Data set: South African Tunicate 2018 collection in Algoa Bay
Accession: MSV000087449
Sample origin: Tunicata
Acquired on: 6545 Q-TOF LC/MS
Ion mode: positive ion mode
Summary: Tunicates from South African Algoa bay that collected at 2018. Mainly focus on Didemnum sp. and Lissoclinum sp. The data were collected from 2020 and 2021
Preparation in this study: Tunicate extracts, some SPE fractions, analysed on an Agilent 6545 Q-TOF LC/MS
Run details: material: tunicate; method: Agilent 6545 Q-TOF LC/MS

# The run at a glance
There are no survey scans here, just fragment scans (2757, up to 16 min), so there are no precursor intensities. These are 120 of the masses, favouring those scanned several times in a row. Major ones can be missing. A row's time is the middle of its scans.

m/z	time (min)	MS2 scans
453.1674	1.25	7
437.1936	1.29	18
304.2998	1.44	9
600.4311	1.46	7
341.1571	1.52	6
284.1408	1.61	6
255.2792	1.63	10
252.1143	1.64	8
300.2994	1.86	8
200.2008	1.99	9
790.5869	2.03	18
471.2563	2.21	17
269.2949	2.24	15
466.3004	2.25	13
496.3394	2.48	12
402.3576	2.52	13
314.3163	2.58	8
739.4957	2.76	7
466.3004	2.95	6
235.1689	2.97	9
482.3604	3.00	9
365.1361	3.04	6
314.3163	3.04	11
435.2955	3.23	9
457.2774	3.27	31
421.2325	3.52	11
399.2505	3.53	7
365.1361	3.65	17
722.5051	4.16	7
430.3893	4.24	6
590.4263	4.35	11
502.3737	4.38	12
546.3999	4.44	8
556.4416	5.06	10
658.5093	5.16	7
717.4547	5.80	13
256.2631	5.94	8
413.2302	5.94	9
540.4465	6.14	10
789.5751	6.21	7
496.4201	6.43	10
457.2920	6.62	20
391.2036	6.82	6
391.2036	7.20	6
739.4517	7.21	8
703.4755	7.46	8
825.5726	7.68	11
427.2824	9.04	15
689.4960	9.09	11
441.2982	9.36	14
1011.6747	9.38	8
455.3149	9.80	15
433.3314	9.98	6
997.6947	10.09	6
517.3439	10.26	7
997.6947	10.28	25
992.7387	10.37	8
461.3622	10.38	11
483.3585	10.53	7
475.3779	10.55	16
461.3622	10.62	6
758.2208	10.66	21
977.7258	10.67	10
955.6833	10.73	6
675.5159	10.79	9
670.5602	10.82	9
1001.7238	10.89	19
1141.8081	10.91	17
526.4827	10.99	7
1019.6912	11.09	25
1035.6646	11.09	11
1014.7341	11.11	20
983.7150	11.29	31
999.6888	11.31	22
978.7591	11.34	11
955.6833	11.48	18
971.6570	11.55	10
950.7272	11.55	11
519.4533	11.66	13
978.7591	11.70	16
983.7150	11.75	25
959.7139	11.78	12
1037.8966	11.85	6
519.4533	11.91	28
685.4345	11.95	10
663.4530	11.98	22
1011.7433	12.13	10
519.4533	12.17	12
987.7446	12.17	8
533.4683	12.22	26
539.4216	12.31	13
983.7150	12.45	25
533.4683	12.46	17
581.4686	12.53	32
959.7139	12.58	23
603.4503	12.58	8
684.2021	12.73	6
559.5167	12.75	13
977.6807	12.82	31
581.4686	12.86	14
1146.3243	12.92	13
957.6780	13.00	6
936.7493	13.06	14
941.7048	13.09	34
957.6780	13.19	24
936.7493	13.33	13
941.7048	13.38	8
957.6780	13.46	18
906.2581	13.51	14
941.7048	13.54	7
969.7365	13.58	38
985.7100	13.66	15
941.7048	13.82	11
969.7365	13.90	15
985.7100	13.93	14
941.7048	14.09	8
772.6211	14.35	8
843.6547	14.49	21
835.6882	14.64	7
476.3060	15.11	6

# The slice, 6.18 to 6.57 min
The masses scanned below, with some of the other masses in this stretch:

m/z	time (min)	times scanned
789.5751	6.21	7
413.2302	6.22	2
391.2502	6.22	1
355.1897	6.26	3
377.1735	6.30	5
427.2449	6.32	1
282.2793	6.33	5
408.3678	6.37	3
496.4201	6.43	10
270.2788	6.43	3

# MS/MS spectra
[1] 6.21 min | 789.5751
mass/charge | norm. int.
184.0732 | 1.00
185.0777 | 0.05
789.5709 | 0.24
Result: Tentative composition C42H82N2O9P+. Estimated probability 0.82.

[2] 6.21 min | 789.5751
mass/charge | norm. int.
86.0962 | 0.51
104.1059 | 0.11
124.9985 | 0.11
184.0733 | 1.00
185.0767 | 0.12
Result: Tentative composition C42H82N2O9P+. This scan alone may not settle the call. Estimated probability 0.75.
Fragment ions:
m/z 86.0962 C5H12N+
m/z 124.9985 C4HN2O3+

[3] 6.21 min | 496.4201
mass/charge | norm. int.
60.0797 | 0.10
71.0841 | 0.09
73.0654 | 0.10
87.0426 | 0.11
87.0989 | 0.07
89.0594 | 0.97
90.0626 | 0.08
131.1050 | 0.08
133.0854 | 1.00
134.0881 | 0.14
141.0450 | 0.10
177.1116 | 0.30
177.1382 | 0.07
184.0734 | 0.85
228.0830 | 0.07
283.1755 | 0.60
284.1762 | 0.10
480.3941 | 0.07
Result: Low-mass fragments fit 141.0450 C9H5N2+, 89.0594 C4H9O2+, 73.0654 C4H9O+.

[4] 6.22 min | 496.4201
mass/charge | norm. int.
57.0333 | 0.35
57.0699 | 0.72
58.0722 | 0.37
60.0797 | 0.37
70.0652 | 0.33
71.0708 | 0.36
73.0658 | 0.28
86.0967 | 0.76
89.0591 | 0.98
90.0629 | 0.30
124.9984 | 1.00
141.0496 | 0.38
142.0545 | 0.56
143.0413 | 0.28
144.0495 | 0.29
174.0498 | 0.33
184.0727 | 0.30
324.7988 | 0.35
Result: Tentative composition C26H58NO7+. This scan alone may not settle the call.

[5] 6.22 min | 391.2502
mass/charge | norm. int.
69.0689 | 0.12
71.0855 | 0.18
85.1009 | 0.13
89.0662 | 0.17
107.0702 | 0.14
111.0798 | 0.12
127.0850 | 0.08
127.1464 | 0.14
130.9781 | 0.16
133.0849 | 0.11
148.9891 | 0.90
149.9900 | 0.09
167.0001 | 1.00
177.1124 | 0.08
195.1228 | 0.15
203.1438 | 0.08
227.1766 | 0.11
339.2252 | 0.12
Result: Low-mass fragments fit 107.0702 C4H11O3+, 85.1009 C6H13+, 71.0855 C5H11+.

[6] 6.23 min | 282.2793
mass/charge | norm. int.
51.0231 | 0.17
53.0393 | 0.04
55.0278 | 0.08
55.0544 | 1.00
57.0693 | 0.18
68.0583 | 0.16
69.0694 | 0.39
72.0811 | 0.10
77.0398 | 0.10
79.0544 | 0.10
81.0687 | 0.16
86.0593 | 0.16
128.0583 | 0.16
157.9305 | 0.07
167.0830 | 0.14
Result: Composition C18H36NO+; not identified further. Estimated probability 1.00.
Fragment ions:
m/z 51.0231 C4H3+
m/z 53.0393 C4H5+
m/z 55.0544 C4H7+
m/z 57.0693 C4H9+
m/z 69.0694 C5H9+
m/z 72.0811 C4H10N+
m/z 79.0544 C6H7+
m/z 86.0593 C4H8NO+

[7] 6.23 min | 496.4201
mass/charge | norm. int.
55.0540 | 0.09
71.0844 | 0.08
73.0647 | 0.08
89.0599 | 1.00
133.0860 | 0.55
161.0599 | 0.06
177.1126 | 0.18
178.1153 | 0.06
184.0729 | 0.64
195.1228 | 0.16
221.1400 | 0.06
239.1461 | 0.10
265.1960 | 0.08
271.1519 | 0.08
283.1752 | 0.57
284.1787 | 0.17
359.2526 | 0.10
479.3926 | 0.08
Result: Low-mass fragments fit 133.0860 C6H13O3+, 89.0599 C4H9O2+, 55.0540 C4H7+.

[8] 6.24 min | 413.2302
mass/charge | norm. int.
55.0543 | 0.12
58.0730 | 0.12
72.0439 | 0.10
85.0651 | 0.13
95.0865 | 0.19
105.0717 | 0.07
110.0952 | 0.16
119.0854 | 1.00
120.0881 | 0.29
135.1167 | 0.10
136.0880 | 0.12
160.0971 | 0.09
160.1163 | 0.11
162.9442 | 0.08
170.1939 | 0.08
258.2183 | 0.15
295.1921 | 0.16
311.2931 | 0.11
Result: Low-mass fragments fit 160.0971 C7H14NO3+, 135.1167 C10H15+, 119.0854 C9H11+, 85.0651 C5H9O+, 72.0439 C3H6NO+, 55.0543 C4H7+.

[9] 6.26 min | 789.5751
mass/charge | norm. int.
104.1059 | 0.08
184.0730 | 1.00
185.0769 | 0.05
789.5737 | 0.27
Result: Tentative composition C42H82N2O9P+. Estimated probability 0.82.

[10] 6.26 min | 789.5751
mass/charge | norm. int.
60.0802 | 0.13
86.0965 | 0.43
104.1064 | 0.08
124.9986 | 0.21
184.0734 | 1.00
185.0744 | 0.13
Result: Tentative composition C42H82N2O9P+. This scan alone may not settle the call. Estimated probability 0.80.
Fragment ions:
m/z 60.0802 C3H10N+
m/z 86.0965 C5H12N+
m/z 104.1064 C5H14NO+
m/z 124.9986 C4HN2O3+

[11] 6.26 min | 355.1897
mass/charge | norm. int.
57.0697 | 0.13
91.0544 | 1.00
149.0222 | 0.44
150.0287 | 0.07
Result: Low-mass fragments fit 91.0544 C7H7+, 57.0697 C4H9+.

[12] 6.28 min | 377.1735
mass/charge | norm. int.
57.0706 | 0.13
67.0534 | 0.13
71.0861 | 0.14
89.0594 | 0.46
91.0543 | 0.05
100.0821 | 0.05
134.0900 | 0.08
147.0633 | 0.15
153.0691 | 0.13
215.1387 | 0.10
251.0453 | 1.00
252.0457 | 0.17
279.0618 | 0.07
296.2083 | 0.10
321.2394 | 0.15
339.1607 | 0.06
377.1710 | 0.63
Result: Low-mass fragments fit 91.0543 C7H7+, 89.0594 C4H9O2+, 71.0861 C5H11+, 67.0534 C5H7+, 57.0706 C4H9+.

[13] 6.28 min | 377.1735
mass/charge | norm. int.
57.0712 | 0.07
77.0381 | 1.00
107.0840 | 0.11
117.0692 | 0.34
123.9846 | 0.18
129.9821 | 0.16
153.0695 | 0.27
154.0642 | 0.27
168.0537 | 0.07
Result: Low-mass fragments fit 117.0692 C9H9+, 77.0381 C6H5+.

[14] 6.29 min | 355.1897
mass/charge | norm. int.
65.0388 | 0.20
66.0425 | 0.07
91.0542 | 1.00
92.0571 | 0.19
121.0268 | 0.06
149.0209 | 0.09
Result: [M+H]+ of C22H26O4; a weak lead is 2-O-benzyl 1-O-heptyl benzene-1,2-dicarboxylate, CCCCCCCOC(=O)c1ccccc1C(=O)OCc1ccccc1 or something close to it. Estimated probability 0.50. Likely class: Benzene and substituted derivatives. This scan alone may not settle the call.
Fragment ions:
m/z 65.0388 C5H5+
m/z 91.0542 C7H7+

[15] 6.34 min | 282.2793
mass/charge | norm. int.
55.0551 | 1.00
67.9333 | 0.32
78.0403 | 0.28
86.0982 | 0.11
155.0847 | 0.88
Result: Composition C18H36NO+; not identified further.

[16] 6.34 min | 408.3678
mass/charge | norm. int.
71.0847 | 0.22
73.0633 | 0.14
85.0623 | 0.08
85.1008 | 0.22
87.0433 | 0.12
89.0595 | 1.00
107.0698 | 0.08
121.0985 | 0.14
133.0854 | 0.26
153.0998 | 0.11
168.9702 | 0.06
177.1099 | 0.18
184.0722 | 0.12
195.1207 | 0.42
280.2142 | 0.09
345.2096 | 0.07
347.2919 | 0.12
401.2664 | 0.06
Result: Likely formula C22H46O5 ([M+NH4]+, ion C22H50NO5+). Estimated probability 0.75.
Fragment ions:
m/z 71.0847 C5H11+
m/z 85.1008 C6H13+
m/z 87.0433 C4H7O2+
m/z 107.0698 C4H11O3+
Ranked candidates for C22H46O5 [M+NH4]+:
2-[2-[2-(2-tetradecoxyethoxy)ethoxy]ethoxy]ethanol, CCCCCCCCCCCCCCOCCOCCOCCOCCO 0.38
not listed 0.62

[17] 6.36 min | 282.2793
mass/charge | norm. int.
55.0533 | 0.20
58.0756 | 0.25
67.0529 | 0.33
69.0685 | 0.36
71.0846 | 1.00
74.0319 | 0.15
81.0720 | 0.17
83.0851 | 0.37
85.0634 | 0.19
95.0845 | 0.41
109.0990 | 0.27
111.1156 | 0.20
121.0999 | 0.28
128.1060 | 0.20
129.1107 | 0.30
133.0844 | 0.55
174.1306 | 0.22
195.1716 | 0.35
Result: Likely formula C18H35NO ([M+H]+, ion C18H36NO+).

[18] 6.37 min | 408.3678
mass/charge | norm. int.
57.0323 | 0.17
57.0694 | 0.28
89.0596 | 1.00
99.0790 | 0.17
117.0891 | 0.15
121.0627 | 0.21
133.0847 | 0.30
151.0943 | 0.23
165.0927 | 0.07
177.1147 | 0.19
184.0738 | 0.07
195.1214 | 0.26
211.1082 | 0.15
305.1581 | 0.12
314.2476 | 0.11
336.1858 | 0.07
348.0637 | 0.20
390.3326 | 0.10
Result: Tentative composition C22H50NO5+.

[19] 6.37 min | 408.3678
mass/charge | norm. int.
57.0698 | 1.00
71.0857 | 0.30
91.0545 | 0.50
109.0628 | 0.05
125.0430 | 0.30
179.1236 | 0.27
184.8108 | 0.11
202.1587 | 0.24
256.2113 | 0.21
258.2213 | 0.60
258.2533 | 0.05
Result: Tentative composition C22H50NO5+. This scan alone may not settle the call. Estimated probability 0.73.
Fragment ions:
m/z 57.0698 C4H9+
m/z 71.0857 C5H11+
m/z 91.0545 C7H7+
Ranked candidates for C22H46O5 [M+NH4]+:
2-[2-[2-(2-tetradecoxyethoxy)ethoxy]ethoxy]ethanol, CCCCCCCCCCCCCCOCCOCCOCCOCCO 0.24
1-[2-[2-[2-(2-heptoxyethoxy)ethoxy]ethoxy]ethoxy]heptane, CCCCCCCOCCOCCOCCOCCOCCCCCCC 0.05
1-[2-[2-[2-(2-butoxyethoxy)ethoxy]ethoxy]ethoxy]decane, CCCCCCCCCCOCCOCCOCCOCCOCCCC 0.03
not listed 0.68

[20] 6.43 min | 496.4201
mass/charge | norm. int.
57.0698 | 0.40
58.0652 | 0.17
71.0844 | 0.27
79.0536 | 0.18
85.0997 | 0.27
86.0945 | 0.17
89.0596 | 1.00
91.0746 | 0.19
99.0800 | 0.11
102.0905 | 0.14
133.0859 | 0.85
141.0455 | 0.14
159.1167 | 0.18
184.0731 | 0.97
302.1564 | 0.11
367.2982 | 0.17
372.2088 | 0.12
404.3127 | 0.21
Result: Low-mass fragments fit 159.1167 C12H15+, 133.0859 C6H13O3+, 91.0746 C4H11O2+, 89.0596 C4H9O2+, 79.0536 C6H7+, 58.0652 C3H8N+, 57.0698 C4H9+.

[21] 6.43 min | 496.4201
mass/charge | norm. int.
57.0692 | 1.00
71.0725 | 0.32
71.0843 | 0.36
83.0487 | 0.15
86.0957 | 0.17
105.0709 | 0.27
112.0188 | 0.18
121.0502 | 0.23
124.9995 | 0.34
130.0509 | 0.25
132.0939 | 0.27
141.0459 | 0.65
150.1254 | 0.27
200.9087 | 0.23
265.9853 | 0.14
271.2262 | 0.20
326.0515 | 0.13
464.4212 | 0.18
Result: Tentative composition C26H58NO7+. This scan alone may not settle the call.

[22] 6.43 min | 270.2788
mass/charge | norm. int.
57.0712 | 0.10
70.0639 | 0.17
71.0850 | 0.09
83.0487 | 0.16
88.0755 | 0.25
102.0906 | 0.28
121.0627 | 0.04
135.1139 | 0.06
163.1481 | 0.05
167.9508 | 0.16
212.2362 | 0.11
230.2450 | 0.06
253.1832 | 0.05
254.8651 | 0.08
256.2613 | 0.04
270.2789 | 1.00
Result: Likely formula C17H35NO ([M+H]+, ion C17H36NO+). Estimated probability 0.85.
Fragment ions:
m/z 71.0850 C5H11+
m/z 83.0487 C5H7O+
m/z 88.0755 C4H10NO+
m/z 102.0906 C5H12NO+
m/z 212.2362 C14H30N+ (loss of C3H6O)
m/z 270.2789 C17H36NO+ (precursor)

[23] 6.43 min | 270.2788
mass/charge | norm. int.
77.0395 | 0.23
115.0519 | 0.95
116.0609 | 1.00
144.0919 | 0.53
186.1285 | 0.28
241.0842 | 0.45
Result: Composition C17H36NO+; not identified further. This scan alone may not settle the call.

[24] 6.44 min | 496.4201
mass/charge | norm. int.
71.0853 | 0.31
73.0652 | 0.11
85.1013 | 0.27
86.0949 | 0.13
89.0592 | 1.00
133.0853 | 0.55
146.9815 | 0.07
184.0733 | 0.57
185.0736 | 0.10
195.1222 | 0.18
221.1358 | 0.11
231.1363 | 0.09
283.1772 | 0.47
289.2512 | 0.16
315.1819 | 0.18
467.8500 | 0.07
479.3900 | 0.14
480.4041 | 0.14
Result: Low-mass fragments fit 89.0592 C4H9O2+, 85.1013 C6H13+, 73.0652 C4H9O+, 71.0853 C5H11+.

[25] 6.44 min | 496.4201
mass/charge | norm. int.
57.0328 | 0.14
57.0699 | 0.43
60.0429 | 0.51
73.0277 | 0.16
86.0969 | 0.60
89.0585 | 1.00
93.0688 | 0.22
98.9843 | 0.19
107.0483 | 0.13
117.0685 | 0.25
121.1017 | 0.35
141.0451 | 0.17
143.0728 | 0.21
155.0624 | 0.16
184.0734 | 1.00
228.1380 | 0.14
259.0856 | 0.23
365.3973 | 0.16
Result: Low-mass fragments fit 121.1017 C9H13+, 86.0969 C5H12N+, 73.0277 C3H5O2+, 57.0699 C4H9+, 57.0328 C3H5O+.

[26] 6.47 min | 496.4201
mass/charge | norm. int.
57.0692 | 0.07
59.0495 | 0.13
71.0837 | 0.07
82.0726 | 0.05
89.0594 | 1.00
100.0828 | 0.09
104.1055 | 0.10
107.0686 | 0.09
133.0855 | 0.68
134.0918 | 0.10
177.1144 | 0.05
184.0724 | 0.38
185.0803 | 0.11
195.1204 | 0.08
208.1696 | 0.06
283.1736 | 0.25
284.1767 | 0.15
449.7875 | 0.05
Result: Low-mass fragments fit 89.0594 C4H9O2+, 59.0495 C3H7O+, 57.0692 C4H9+.

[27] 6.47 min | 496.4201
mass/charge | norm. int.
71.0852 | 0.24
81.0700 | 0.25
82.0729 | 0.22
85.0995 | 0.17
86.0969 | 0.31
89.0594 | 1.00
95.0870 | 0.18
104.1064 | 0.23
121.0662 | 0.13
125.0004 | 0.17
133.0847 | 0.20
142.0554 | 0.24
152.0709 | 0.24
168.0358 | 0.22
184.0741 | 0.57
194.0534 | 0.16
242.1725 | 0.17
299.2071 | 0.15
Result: Low-mass fragments fit 152.0709 C8H10NO2+, 104.1064 C5H14NO+, 89.0594 C4H9O2+, 86.0969 C5H12N+, 81.0700 C6H9+, 71.0852 C5H11+.

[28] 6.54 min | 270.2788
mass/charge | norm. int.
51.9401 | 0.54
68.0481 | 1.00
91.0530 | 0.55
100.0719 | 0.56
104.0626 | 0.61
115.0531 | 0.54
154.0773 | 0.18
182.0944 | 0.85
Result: Composition C17H36NO+; not identified further. This scan alone may not settle the call.

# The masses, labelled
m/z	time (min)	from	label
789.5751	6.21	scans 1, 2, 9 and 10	tentatively C42H82N2O9P+
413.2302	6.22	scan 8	no label
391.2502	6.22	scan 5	no label
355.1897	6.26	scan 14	tentatively 2-O-benzyl 1-O-heptyl benzene-1,2-dicarboxylate or an isomer, C22H26O4 [M+H]+
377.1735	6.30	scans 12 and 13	no label
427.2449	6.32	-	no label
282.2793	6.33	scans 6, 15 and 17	probably C18H35NO [M+H]+
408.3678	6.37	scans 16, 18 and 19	probably C22H46O5 [M+NH4]+
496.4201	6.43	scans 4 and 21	tentatively C26H58NO7+, in a PEG-type series, so probably a contaminant
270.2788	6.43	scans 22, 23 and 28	probably C17H35NO [M+H]+